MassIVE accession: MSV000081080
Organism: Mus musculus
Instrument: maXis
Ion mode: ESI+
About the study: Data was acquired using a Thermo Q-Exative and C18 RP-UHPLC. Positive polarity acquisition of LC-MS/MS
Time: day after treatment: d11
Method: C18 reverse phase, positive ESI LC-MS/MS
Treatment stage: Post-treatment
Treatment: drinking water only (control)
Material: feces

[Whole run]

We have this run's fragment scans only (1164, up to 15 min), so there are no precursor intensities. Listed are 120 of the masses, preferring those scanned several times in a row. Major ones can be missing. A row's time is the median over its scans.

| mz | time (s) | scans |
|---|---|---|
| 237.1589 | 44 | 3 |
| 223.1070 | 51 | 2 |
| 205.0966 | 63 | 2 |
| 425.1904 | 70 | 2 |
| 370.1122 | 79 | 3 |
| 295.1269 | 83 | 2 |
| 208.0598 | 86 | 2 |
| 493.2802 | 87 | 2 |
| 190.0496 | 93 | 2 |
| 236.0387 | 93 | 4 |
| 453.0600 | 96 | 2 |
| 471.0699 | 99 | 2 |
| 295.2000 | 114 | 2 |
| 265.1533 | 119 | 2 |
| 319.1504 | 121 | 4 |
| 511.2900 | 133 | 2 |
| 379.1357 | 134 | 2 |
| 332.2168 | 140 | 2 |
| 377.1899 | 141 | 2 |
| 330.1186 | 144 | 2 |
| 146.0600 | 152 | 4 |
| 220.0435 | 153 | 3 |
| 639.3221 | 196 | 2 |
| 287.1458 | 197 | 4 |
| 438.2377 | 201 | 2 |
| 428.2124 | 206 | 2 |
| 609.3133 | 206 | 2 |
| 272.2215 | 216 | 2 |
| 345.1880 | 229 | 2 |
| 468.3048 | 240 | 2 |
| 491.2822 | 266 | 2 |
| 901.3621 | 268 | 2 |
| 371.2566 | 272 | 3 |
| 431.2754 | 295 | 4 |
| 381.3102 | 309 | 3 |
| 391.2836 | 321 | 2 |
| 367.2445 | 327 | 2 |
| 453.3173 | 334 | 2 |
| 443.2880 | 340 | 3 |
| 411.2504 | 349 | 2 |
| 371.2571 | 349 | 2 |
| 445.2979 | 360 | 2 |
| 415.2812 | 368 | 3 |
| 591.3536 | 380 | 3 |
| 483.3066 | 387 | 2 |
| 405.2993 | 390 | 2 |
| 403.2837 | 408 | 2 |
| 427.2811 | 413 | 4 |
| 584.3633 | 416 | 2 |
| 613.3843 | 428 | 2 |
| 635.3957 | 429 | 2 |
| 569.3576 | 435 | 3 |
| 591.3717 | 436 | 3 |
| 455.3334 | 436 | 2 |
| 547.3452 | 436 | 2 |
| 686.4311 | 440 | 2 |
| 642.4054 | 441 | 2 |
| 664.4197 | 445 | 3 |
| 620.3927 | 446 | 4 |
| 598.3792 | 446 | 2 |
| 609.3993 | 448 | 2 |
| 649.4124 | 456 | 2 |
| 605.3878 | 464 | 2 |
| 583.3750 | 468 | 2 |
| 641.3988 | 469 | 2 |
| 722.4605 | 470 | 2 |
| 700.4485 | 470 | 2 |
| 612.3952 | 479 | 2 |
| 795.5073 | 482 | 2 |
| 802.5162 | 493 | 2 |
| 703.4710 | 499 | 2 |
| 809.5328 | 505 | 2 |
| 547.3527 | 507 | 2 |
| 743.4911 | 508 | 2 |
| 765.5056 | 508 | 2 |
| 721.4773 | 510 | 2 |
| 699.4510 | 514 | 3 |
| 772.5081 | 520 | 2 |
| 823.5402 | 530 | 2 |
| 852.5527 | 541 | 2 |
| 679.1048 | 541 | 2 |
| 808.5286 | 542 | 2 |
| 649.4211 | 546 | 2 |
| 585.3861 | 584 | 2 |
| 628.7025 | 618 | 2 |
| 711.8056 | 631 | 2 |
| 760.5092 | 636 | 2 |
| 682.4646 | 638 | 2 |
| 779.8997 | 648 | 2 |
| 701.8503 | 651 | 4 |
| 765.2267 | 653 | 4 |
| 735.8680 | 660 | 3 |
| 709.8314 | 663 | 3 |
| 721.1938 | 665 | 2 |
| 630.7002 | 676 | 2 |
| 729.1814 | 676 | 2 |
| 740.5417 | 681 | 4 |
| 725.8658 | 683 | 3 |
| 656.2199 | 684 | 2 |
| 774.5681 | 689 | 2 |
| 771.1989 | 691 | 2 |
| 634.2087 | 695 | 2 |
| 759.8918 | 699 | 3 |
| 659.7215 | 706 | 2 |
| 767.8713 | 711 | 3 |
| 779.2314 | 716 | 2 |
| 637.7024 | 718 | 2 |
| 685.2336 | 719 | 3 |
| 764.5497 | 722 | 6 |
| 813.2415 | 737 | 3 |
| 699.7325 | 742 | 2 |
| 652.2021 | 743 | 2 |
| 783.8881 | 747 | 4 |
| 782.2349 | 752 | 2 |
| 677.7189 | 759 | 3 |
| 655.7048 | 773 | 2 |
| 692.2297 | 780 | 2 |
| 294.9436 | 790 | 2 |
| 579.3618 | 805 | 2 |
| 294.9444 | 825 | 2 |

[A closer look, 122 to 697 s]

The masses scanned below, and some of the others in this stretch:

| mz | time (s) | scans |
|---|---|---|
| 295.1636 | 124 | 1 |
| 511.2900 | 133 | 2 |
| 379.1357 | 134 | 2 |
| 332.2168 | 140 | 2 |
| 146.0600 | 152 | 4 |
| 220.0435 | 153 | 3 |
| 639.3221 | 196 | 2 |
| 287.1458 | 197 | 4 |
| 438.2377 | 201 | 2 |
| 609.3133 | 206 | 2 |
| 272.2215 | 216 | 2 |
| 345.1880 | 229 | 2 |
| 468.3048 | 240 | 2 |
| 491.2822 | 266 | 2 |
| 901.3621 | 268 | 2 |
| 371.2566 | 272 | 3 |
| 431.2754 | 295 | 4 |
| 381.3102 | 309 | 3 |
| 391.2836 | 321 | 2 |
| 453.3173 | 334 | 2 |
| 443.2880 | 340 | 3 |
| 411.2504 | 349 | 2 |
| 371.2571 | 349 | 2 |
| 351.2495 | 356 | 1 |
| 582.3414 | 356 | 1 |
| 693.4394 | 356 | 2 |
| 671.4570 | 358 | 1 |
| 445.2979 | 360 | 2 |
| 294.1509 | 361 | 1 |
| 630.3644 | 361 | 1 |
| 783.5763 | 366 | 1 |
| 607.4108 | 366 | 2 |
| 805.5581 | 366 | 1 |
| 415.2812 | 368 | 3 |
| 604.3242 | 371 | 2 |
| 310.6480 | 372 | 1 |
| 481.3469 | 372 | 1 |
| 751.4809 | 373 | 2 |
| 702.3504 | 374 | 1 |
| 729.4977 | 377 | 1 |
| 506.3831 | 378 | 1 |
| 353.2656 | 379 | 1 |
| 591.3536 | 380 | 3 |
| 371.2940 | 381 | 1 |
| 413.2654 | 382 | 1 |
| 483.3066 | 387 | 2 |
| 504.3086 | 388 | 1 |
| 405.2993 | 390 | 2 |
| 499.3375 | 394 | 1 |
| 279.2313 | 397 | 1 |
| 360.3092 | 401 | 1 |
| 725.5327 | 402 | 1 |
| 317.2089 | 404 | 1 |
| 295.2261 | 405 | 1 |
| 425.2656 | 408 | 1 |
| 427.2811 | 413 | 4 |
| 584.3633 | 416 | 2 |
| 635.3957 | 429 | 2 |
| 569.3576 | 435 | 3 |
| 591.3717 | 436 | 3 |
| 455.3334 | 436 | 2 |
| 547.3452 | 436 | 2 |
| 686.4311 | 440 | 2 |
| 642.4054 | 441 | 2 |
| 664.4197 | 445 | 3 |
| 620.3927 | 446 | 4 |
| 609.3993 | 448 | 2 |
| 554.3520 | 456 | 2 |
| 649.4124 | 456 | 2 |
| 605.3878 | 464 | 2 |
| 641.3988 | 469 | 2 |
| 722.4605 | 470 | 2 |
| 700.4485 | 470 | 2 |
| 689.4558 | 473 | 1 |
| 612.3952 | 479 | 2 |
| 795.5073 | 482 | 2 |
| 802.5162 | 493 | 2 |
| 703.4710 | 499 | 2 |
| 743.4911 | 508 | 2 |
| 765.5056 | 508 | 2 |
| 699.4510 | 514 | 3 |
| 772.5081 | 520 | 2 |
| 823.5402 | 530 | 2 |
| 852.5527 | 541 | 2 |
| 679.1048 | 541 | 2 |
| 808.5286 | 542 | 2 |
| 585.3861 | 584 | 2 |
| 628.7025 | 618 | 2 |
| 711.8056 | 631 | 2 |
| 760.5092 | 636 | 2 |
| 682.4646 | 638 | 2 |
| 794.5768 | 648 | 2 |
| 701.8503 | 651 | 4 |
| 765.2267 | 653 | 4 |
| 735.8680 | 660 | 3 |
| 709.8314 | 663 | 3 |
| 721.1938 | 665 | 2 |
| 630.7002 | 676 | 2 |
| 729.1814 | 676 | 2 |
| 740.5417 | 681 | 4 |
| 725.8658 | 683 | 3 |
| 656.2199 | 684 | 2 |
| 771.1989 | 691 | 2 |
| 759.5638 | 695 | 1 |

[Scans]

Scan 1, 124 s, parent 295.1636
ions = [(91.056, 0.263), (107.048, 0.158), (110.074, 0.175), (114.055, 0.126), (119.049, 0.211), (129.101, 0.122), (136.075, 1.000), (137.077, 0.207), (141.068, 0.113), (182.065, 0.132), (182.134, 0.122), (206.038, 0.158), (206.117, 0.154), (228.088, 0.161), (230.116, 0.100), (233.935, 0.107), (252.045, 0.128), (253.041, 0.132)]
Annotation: Likely formula C15H22N2O4 ([M+H]+, ion C15H23N2O4+). Estimated probability 0.87. Class: Carboxylic acids and derivatives. A better scan would help confirm this.
Peak formulas, by exact mass: 230.116 C14H16NO2+; 206.117 C12H16NO2+ (loss of C3H7NO2); 141.068 C11H9+; 136.075 C8H10NO+; 129.101 C6H13N2O+; 119.049 C8H7O+; 114.055 C5H8NO2+; 107.048 C7H7O+

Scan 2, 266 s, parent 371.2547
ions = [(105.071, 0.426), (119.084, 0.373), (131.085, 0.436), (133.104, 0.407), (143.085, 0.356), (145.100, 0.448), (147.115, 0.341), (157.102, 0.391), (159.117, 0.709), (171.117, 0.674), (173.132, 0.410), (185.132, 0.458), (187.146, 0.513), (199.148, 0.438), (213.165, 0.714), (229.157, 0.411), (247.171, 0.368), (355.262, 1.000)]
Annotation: The ion is C24H35O3+. Estimated probability 1.00. Class: Steroids and steroid derivatives.
Peak formulas, by exact mass: 229.157 C16H21O+; 213.165 C16H21+; 199.148 C15H19+; 187.146 C14H19+; 185.132 C14H17+; 173.132 C13H17+; 171.117 C13H15+; 159.117 C12H15+; 157.102 C12H13+; 147.115 C11H15+; 145.100 C11H13+; 143.085 C11H11+; 131.085 C10H11+; 119.084 C9H11+; 105.071 C8H9+

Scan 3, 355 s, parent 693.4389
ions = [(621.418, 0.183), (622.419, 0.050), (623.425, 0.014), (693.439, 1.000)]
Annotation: Ion formula probably C33H66NaO13+. Another ion of the same compound would help confirm this. Estimated probability 0.75.

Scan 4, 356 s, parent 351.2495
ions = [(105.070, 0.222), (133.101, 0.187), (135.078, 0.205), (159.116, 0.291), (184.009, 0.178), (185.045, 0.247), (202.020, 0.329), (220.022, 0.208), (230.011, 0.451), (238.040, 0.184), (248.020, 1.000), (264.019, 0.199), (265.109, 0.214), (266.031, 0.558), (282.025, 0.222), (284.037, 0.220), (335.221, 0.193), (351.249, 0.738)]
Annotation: Small ions: 133.101 C10H13+, 105.070 C8H9+.

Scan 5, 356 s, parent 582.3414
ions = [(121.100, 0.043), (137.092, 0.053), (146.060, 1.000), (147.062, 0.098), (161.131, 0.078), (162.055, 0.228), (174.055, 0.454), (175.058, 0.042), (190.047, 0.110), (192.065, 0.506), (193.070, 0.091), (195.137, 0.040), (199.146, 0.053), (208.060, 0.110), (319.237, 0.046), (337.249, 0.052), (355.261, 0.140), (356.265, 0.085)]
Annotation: Ion formula probably C34H48NO7+. A better scan would help confirm this. Estimated probability 0.71.
Peak formulas, by exact mass: 355.261 C24H35O2+; 208.060 C10H10NO4+; 199.146 C15H19+; 195.137 C12H19O2+; 192.065 C10H10NO3+; 174.055 C10H8NO2+; 162.055 C9H8NO2+; 161.131 C12H17+; 146.060 C9H8NO+; 121.100 C9H13+

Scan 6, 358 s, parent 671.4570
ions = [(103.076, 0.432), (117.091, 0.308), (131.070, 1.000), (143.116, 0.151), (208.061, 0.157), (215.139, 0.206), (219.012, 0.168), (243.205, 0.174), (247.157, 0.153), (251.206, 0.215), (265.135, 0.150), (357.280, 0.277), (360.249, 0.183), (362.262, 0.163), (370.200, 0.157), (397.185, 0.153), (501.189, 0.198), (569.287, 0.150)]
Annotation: Ion formula probably C33H67O13+. A better scan would help confirm this. Some main peaks are unassigned, so the spectrum may be mixed.

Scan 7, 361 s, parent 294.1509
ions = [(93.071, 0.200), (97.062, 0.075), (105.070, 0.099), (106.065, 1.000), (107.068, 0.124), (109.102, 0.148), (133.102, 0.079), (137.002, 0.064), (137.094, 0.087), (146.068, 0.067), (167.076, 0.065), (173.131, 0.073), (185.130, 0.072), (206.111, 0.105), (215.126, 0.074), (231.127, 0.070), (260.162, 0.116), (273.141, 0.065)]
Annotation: Likely formula C16H23NO2S ([M+H]+, ion C16H24NO2S+). A better scan would help confirm this. Estimated probability 0.71.
Peak formulas, by exact mass: 260.162 C16H22NO2+ (loss of H2S); 173.131 C13H17+; 133.102 C10H13+; 109.102 C8H13+; 106.065 C7H8N+; 105.070 C8H9+

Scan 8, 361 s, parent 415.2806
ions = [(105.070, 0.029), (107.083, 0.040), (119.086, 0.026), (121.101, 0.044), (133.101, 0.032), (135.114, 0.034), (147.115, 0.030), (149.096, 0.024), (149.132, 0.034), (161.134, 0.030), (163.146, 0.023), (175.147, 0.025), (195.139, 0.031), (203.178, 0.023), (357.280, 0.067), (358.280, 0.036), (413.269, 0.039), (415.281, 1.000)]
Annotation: Likely formula C24H40O4 ([M+Na]+, ion C24H40NaO4+). Estimated probability 0.99. Class: Steroids and steroid derivatives.
Structure candidates for C24H40O4 [M+Na]+, most likely first: 0.08 3beta,4beta-Dihydroxy-5beta-cholan-24-oic acid, CC(CCC(=O)O)C1CCC2C3CCC4C(O)C(O)CCC4(C)C3CCC12C; 0.07 CC(CCC(=O)O)C1CCC2C3CCC4CC(O)CCC4(C)C3C(O)CC12C; 0.06 1beta,3alpha-Dihydroxy-5beta-cholan-24-oic Acid, CC(CCC(=O)O)C1CCC2C3CCC4CC(O)CC(O)C4(C)C3CCC12C; 0.05 Deoxycholic acid, CC(CCC(=O)O)C1CCC2C3CCC4CC(O)CCC4(C)C3CC(O)C12C; 0.05 Isodeoxycholic acid, CC(CCC(=O)O)C1CCC2C3C(O)CC4CCCCC4(C)C3CC(O)C12C; 0.69 other
Peak formulas, by exact mass: 415.281 C24H40NaO4+ precursor; 357.280 C24H37O2+; 195.139 C12H19O2+; 175.147 C13H19+; 161.134 C12H17+; 149.132 C11H17+; 149.096 C10H13O+; 133.101 C10H13+; 121.101 C9H13+; 119.086 C9H11+; 105.070 C8H9+

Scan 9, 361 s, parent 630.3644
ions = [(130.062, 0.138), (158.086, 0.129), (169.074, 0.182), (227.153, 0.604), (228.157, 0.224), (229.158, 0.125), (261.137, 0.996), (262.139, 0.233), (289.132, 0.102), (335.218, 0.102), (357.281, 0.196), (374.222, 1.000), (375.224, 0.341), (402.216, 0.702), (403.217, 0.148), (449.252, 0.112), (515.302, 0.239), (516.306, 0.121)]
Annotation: No annotation.

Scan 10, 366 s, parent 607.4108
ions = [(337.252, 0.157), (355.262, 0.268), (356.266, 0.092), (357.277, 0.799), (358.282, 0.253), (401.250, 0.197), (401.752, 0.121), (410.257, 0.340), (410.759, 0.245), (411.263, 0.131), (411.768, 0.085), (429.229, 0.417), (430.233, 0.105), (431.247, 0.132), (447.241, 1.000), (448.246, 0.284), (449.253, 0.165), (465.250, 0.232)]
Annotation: Not annotated.

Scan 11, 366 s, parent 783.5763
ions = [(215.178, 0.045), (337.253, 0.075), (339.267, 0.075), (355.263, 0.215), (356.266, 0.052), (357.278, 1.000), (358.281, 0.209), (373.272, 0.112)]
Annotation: [M+H]+ of C48H78O8; a weak lead is CC(CCC(=O)O)C1CCC2C3C(O)CC4CC(OC(=O)CCC(C)C5CCC6C7C(O)CC8CC(O)CCC8(C)C7CC(O)C56C)CCC4(C)C3CCC12C or something close to it. Estimated probability 0.52.
Structure candidates for C48H78O8 [M+H]+, most likely first: 0.38 CC(CCC(=O)O)C1CCC2C3C(O)CC4CC(OC(=O)CCC(C)C5CCC6C7C(O)CC8CC(O)CCC8(C)C7CC(O)C56C)CCC4(C)C3CCC12C; 0.10 CC(CCC(=O)OC1CCC2(C)C(C1)CC(O)C1C2CC(O)C2(C)C(C(C)CCC(=O)O)CCC12)C1CCC2C3CCC4CC(O)CCC4(C)C3CC(O)C12C; 0.07 CC(CCC(=O)OC1CCC2(C)C(C1)CC(O)C1C2CC(O)C2(C)C(C(C)CCC(=O)O)CCC12)C1CCC2C3C(O)CC4CC(O)CCC4(C)C3CCC12C; 0.45 other
Peak formulas, by exact mass: 373.272 C24H37O3+; 357.278 C24H37O2+; 355.263 C24H35O2+; 339.267 C24H35O+; 337.253 C24H33O+; 215.178 C16H23+

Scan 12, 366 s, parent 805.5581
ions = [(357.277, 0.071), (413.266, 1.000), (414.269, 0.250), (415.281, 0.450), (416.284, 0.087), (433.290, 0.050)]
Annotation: Comes out with scan 11, and the two masses fit one molecule, C48H78O8, as [M+H]+ there and [M+Na]+ here. [M+Na]+ of C48H78O8; a weak lead is CC(CCC(=O)O)C1CCC2C3C(O)CC4CC(OC(=O)CCC(C)C5CCC6C7C(O)CC8CC(O)CCC8(C)C7CC(O)C56C)CCC4(C)C3CCC12C or something close to it. Another ion of the same compound would help confirm this. Estimated probability 0.51.

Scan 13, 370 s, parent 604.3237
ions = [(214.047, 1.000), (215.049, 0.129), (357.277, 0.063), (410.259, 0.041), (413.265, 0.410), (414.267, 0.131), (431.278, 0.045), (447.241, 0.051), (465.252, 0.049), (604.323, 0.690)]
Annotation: Ion formula probably C34H47NNaO7+. Estimated probability 0.64.
Structure candidates for C34H47NO7 [M+Na]+, most likely first: 0.23 CC(CCC(=O)O)C1CCC2C3C(O)CC4CC(OC(=O)CC5C(=O)Nc6ccccc65)CCC4(C)C3CC(O)C12C (in silico); 0.77 other
Peak formulas, by exact mass: 604.323 C34H47NNaO7+ precursor; 214.047 C10H9NNaO3+

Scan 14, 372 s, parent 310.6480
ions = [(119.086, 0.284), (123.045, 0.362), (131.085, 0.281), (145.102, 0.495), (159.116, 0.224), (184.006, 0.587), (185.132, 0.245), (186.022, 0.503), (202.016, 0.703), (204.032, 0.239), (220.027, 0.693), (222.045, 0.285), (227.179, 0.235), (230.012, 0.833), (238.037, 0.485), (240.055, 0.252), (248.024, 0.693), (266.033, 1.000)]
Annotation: Unassigned.

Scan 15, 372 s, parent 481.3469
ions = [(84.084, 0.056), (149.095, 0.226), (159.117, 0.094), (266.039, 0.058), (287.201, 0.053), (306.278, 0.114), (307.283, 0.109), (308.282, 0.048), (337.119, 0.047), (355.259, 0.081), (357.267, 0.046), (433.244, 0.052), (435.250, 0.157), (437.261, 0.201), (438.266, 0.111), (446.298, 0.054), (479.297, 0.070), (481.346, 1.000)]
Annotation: Small ions: 159.117 C12H15+.

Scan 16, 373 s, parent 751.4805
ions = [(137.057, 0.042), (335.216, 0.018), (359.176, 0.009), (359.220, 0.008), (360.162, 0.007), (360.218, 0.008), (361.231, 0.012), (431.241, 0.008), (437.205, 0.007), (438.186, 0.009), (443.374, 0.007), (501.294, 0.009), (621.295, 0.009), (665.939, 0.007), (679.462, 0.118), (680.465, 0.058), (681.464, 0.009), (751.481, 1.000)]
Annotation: Ion formula probably C36H72NaO14+. Another ion of the same compound would help confirm this. Estimated probability 0.75.
Peak formulas, by exact mass: 751.481 C36H72NaO14+ precursor; 443.374 C26H51O5+; 137.057 C6H10NaO2+

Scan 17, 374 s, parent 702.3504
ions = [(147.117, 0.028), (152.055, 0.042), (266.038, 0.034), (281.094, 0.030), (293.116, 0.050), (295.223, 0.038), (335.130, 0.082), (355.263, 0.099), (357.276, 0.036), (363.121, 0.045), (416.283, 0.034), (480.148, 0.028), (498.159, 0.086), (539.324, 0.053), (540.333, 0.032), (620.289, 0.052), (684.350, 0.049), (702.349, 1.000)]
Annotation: Formula candidates: C41H47F3N3O4+, score 0.84. If right, neutral C41H46F3N3O4, [M+H]+. Small ions: 147.117 C11H15+.

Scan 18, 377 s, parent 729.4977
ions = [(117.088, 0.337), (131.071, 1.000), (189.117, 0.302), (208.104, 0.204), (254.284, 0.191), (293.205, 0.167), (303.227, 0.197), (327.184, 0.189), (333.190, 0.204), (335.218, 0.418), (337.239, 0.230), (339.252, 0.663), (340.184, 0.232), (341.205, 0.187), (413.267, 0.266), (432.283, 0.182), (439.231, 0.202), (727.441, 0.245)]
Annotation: Ion formula probably C36H73O14+. A better scan would help confirm this. Some main peaks are unassigned, so the spectrum may be mixed.

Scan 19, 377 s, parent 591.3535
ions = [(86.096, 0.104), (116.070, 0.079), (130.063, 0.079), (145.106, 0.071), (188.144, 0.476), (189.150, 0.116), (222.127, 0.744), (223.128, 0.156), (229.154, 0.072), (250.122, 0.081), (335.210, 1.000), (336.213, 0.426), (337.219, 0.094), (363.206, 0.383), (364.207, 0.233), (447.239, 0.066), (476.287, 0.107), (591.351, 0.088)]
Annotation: Ion formula probably C34H47N4O5+. Estimated probability 0.63.
Peak formulas, by exact mass: 591.351 C34H47N4O5+ precursor; 476.287 C29H38N3O3+; 363.206 C23H27N2O2+; 335.210 C22H27N2O+; 250.122 C17H16NO+; 229.154 C11H21N2O3+; 222.127 C16H16N+; 188.144 C13H18N+; 116.070 C5H10NO2+; 86.096 C5H12N+

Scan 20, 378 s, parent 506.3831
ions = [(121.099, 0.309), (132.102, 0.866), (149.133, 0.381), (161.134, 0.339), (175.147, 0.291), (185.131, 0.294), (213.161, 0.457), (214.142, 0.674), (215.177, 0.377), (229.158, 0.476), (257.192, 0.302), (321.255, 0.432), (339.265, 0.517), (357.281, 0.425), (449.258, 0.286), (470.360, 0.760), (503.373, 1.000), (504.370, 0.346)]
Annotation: The ion is C30H52NO5+. Some main peaks are unassigned, so the spectrum may be mixed.

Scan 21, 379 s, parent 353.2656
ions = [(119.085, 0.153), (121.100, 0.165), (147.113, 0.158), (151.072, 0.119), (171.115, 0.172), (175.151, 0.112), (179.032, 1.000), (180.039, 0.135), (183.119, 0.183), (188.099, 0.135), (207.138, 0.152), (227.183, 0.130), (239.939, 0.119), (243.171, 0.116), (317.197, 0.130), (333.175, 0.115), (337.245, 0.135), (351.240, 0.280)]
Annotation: Ion formula probably C21H37O4+. This spectrum alone may not be enough to confirm it. Some main peaks are unassigned, so the spectrum may be mixed.

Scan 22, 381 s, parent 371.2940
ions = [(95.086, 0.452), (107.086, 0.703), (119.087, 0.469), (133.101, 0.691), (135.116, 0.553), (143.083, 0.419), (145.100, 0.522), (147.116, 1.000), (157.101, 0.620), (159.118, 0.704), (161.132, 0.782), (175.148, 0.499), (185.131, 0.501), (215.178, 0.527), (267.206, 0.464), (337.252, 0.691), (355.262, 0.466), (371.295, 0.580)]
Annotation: Likely formula C25H42O4 ([M+H-2H2O]+, ion C25H39O2+). Estimated probability 0.71. Class: Steroids and steroid derivatives.
Structure candidates, most likely first: 0.05 COC(=O)CCC(C)C1CCC2C3CCC4C=CCCC4(C)C3CC(O)C12C as [M+H-H2O]+; 0.05 COC(=O)CCC(C)C1CCC2C3CCC4CC(O)CCC4(C)C3C(O)CC12C as [M+H-2H2O]+; 0.04 CC(CCC(=O)O)C1CCC2C3C(O)C(C)C4CC(O)CCC4(C)C3CCC12C as [M+H-2H2O]+; 0.04 COC1CC2C(CCC3CC(O)CCC32C)C2CCC(C(C)CCC(=O)O)C12C as [M+H-2H2O]+; 0.82 other
Peak formulas, by exact mass: 371.295 C25H39O2+ precursor; 355.262 C24H35O2+ (loss of CH4); 337.252 C24H33O+; 215.178 C16H23+; 185.131 C14H17+; 175.148 C13H19+; 161.132 C12H17+; 157.101 C12H13+; 147.116 C11H15+; 145.100 C11H13+; 135.116 C10H15+; 133.101 C10H13+; 107.086 C8H11+; 95.086 C7H11+

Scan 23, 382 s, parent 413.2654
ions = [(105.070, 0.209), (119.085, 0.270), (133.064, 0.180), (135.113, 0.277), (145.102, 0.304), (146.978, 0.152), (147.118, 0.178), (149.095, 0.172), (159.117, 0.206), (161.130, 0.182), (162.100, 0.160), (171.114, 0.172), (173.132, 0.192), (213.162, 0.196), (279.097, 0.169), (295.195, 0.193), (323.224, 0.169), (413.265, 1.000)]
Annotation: Ion formula probably C24H38NaO4+.

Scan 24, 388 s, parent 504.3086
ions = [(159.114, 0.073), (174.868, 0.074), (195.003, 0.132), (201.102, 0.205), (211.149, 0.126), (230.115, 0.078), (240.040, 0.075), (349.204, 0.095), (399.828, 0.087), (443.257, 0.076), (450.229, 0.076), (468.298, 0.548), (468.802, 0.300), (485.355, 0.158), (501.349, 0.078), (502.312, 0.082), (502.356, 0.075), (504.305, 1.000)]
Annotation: Unknown.

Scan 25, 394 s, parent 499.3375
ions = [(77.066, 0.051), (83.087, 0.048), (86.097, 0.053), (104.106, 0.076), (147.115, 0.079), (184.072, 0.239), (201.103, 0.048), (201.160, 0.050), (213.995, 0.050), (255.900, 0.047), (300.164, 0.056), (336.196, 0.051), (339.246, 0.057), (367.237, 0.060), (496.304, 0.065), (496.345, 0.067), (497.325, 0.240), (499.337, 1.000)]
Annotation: Small ions: 104.106 C5H14NO+, 86.097 C5H12N+, 83.087 C6H11+. Commonly read as 104.106 (choline), though other structures fit.

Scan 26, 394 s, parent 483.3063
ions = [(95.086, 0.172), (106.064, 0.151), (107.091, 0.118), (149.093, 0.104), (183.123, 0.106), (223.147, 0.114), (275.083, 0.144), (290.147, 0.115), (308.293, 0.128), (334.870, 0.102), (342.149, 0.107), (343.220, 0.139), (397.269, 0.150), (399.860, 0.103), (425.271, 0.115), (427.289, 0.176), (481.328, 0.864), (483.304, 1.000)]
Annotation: Small ions: 95.086 C7H11+.

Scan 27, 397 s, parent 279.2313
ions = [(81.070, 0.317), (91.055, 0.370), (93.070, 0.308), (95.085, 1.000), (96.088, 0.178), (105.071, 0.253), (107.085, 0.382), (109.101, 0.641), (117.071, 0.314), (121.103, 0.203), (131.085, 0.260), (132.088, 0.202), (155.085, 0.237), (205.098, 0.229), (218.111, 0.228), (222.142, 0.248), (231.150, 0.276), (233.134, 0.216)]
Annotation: The ion is C18H31O2+.

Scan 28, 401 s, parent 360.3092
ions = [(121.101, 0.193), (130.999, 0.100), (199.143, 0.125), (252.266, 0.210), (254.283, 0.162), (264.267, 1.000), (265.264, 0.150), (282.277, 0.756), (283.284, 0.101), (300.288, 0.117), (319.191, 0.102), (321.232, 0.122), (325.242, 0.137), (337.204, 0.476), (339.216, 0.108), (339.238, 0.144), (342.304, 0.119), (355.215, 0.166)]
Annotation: A weak lead: Cer 20:0;O3, C20H41NO4, [M+H]+. Estimated probability 0.56.
Peak formulas, by exact mass: 300.288 C18H38NO2+ (loss of C2H4O2); 282.277 C18H36NO+ (loss of C2H6O3); 264.267 C18H34N+; 254.283 C17H36N+; 121.101 C9H13+

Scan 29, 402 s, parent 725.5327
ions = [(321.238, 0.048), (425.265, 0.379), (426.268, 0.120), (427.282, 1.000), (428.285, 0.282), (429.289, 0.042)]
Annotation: Formula candidates: C40H73N2O9+, score 0.09.

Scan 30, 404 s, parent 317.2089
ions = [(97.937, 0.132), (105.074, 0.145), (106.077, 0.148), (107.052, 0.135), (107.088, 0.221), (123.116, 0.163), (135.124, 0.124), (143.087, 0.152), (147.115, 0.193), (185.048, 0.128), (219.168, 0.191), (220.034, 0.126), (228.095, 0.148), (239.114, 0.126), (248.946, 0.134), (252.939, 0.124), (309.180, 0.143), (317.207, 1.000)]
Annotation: Ion formula probably C18H30NaO3+. A better scan would help confirm this. Some main peaks are unassigned, so the spectrum may be mixed.

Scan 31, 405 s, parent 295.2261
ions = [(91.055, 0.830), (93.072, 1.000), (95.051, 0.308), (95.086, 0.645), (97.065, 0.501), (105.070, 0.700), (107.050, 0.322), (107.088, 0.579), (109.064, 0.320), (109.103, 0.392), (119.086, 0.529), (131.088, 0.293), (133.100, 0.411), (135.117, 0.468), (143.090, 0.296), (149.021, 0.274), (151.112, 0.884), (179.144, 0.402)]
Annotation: The ion is C18H31O3+.

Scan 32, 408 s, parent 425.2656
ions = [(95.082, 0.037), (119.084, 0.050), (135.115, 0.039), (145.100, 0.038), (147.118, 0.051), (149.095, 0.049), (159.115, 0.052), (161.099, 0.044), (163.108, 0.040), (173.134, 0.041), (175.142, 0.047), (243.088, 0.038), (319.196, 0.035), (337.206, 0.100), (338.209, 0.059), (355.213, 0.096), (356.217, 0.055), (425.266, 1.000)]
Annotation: Ion formula probably C25H38NaO4+. A better scan would help confirm this.

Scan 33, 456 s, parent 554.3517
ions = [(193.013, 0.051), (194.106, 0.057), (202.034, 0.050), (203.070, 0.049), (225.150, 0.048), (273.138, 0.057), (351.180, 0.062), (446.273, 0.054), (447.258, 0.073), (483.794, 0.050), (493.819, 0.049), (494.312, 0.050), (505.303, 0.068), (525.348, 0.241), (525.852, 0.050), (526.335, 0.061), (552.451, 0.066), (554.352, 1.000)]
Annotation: Unknown.

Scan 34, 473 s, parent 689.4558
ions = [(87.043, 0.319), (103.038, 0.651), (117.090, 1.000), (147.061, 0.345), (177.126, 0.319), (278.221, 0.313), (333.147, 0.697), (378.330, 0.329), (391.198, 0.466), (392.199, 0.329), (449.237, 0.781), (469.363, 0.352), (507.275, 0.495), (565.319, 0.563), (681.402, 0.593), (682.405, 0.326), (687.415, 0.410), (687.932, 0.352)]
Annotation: Small ions: 103.038 C4H7O3+, 87.043 C4H7O2+.

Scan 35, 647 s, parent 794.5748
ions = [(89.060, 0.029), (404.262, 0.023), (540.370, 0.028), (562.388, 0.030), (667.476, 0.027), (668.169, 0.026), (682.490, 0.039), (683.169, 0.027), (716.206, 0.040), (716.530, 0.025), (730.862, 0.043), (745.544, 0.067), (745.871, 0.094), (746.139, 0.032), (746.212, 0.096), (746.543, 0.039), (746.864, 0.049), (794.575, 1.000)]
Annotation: Losses from the precursor: C6H6 to 716.530. Small ions: 89.060 C4H9O2+. Commonly read as 89.060 (polyethylene glycol unit), though other structures fit.

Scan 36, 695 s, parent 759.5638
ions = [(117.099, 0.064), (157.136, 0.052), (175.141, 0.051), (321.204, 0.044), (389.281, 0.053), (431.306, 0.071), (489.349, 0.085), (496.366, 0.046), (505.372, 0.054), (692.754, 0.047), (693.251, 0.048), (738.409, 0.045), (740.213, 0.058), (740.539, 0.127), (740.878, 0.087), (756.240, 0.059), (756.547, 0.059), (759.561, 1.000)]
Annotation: A weak lead: PE 36:3, C41H76NO8P, [M+NH4]+.

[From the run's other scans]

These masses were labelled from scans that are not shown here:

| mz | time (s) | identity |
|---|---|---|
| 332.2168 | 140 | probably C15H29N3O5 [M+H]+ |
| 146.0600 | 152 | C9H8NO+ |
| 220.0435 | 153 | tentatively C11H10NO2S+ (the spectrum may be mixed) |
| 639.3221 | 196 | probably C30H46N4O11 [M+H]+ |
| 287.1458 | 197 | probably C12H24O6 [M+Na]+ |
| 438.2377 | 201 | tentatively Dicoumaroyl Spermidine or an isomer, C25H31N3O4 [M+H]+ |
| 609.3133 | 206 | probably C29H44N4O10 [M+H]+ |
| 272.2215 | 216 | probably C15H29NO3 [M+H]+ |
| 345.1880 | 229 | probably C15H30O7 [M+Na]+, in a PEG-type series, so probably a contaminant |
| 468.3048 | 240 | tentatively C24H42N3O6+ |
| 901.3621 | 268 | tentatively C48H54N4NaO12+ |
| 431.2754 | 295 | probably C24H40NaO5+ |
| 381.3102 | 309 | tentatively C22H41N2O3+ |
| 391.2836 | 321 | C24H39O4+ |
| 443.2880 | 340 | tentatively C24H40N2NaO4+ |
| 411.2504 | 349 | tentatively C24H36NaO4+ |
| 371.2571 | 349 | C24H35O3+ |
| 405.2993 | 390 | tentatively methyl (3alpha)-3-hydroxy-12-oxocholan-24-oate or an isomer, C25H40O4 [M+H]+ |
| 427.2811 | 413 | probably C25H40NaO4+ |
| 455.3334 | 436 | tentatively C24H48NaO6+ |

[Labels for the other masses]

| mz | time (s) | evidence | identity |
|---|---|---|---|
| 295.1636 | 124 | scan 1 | probably C15H22N2O4 [M+H]+ |
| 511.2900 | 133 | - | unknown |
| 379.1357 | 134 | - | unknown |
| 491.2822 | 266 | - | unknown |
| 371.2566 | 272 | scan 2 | C24H35O3+ |
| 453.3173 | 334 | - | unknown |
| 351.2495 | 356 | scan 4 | unknown |
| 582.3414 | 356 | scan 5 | tentatively C34H48NO7+ |
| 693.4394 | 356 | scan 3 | tentatively C33H66NaO13+ |
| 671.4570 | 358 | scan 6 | tentatively C33H67O13+ (the spectrum may be mixed) |
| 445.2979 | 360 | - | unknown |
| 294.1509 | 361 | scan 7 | probably C16H23NO2S [M+H]+ |
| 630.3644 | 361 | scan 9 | unknown |
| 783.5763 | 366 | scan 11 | tentatively CC(CCC(=O)O)C1CCC2C3C(O)CC4CC(OC(=O)CCC(C)C5CCC6C7C(O)CC8CC(O)CCC8(C)C7CC(O)C56C)CCC4(C)C3CCC12C or an isomer, C48H78O8 [M+H]+ |
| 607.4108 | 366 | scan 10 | unknown |
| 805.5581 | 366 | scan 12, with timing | probably [M+Na]+ of the molecule that gives 783.5763 (C48H78O8) |
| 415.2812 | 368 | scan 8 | probably C24H40O4 [M+Na]+ |
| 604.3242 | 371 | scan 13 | tentatively C34H47NNaO7+ |
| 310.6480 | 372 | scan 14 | unknown |
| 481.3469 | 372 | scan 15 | unknown |
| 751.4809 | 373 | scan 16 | tentatively C36H72NaO14+ |
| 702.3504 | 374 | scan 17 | unknown |
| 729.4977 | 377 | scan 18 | tentatively C36H73O14+ (the spectrum may be mixed) |
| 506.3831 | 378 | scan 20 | probably C30H52NO5+ (the spectrum may be mixed) |
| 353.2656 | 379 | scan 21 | tentatively C21H37O4+ (the spectrum may be mixed) |
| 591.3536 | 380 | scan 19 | tentatively C34H47N4O5+ |
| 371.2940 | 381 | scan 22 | probably C25H42O4 [M+H-2H2O]+ |
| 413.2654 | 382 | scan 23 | tentatively C24H38NaO4+ |
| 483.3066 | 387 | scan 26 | unknown |
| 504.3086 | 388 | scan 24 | unknown |
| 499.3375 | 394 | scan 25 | unknown |
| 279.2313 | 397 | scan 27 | probably C18H31O2+ |
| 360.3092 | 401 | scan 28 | tentatively Cer 20:0;O3, C20H41NO4 [M+H]+ |
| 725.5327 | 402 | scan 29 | unknown |
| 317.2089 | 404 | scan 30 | tentatively C18H30NaO3+ (the spectrum may be mixed) |
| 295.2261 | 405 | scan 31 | probably C18H31O3+ |
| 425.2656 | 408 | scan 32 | tentatively C25H38NaO4+ |
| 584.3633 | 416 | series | likely an ethoxylated polymer, one of a series with steps of C2H4O |
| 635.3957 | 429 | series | likely an ethoxylated polymer, one of a series with steps of C2H4O |
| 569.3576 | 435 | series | likely an ethoxylated polymer, one of a series with steps of C2H4O |
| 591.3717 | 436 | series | likely an ethoxylated polymer, one of a series with steps of C2H4O |
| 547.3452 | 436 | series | likely an ethoxylated polymer, one of a series with steps of C2H4O |
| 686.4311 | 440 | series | likely an ethoxylated polymer, one of a series with steps of C2H4O |
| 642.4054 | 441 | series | likely an ethoxylated polymer, one of a series with steps of C2H4O |
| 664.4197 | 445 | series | likely an ethoxylated polymer, one of a series with steps of C2H4O |
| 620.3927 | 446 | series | likely an ethoxylated polymer, one of a series with steps of C2H4O |
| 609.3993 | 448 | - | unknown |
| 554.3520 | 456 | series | likely an ethoxylated polymer, one of a series with steps of C2H4O |
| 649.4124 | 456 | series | likely an ethoxylated polymer, one of a series with steps of C2H4O |
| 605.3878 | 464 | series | likely an ethoxylated polymer, one of a series with steps of C2H4O |
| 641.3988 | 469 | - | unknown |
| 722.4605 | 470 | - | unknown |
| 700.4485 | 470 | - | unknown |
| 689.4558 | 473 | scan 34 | unknown |
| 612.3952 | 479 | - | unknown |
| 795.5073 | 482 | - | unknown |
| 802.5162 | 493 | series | likely an ethoxylated polymer, one of a series with steps of C2H4O |
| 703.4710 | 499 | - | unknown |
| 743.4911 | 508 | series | likely an ethoxylated polymer, one of a series with steps of C2H4O |
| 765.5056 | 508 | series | likely an ethoxylated polymer, one of a series with steps of C2H4O |
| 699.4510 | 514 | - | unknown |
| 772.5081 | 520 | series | likely an ethoxylated polymer, one of a series with steps of C2H4O |
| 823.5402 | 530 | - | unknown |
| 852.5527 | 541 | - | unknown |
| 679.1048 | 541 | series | likely an ethoxylated polymer, one of a series with steps of C2H4O |
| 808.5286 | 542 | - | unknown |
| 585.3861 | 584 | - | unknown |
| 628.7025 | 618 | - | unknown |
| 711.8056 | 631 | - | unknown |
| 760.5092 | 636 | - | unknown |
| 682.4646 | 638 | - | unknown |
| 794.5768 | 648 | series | likely an ethoxylated polymer, one of a series with steps of C2H4O |
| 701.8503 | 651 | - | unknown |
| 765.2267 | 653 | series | likely an ethoxylated polymer, one of a series with steps of C2H4O |
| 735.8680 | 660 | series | likely an ethoxylated polymer, one of a series with steps of C2H4O |
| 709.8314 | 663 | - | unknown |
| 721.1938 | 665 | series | likely an ethoxylated polymer, one of a series with steps of C2H4O |
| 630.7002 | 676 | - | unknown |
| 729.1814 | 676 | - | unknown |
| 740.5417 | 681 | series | likely an ethoxylated polymer, one of a series with steps of C2H4O |
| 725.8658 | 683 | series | likely an ethoxylated polymer, one of a series with steps of C2H4O |
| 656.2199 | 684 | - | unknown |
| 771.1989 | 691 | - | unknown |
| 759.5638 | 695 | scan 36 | tentatively PE 36:3, C41H76NO8P [M+NH4]+ |

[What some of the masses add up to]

- At 366 s, 2 masses probably come from one molecule, tentatively CC(CCC(=O)O)C1CCC2C3C(O)CC4CC(OC(=O)CCC(C)C5CCC6C7C(O)CC8CC(O)CCC8(C)C7CC(O)C56C)CCC4(C)C3CCC12C or an isomer (C48H78O8): 783.5763 [M+H]+ and 805.5581 [M+Na]+.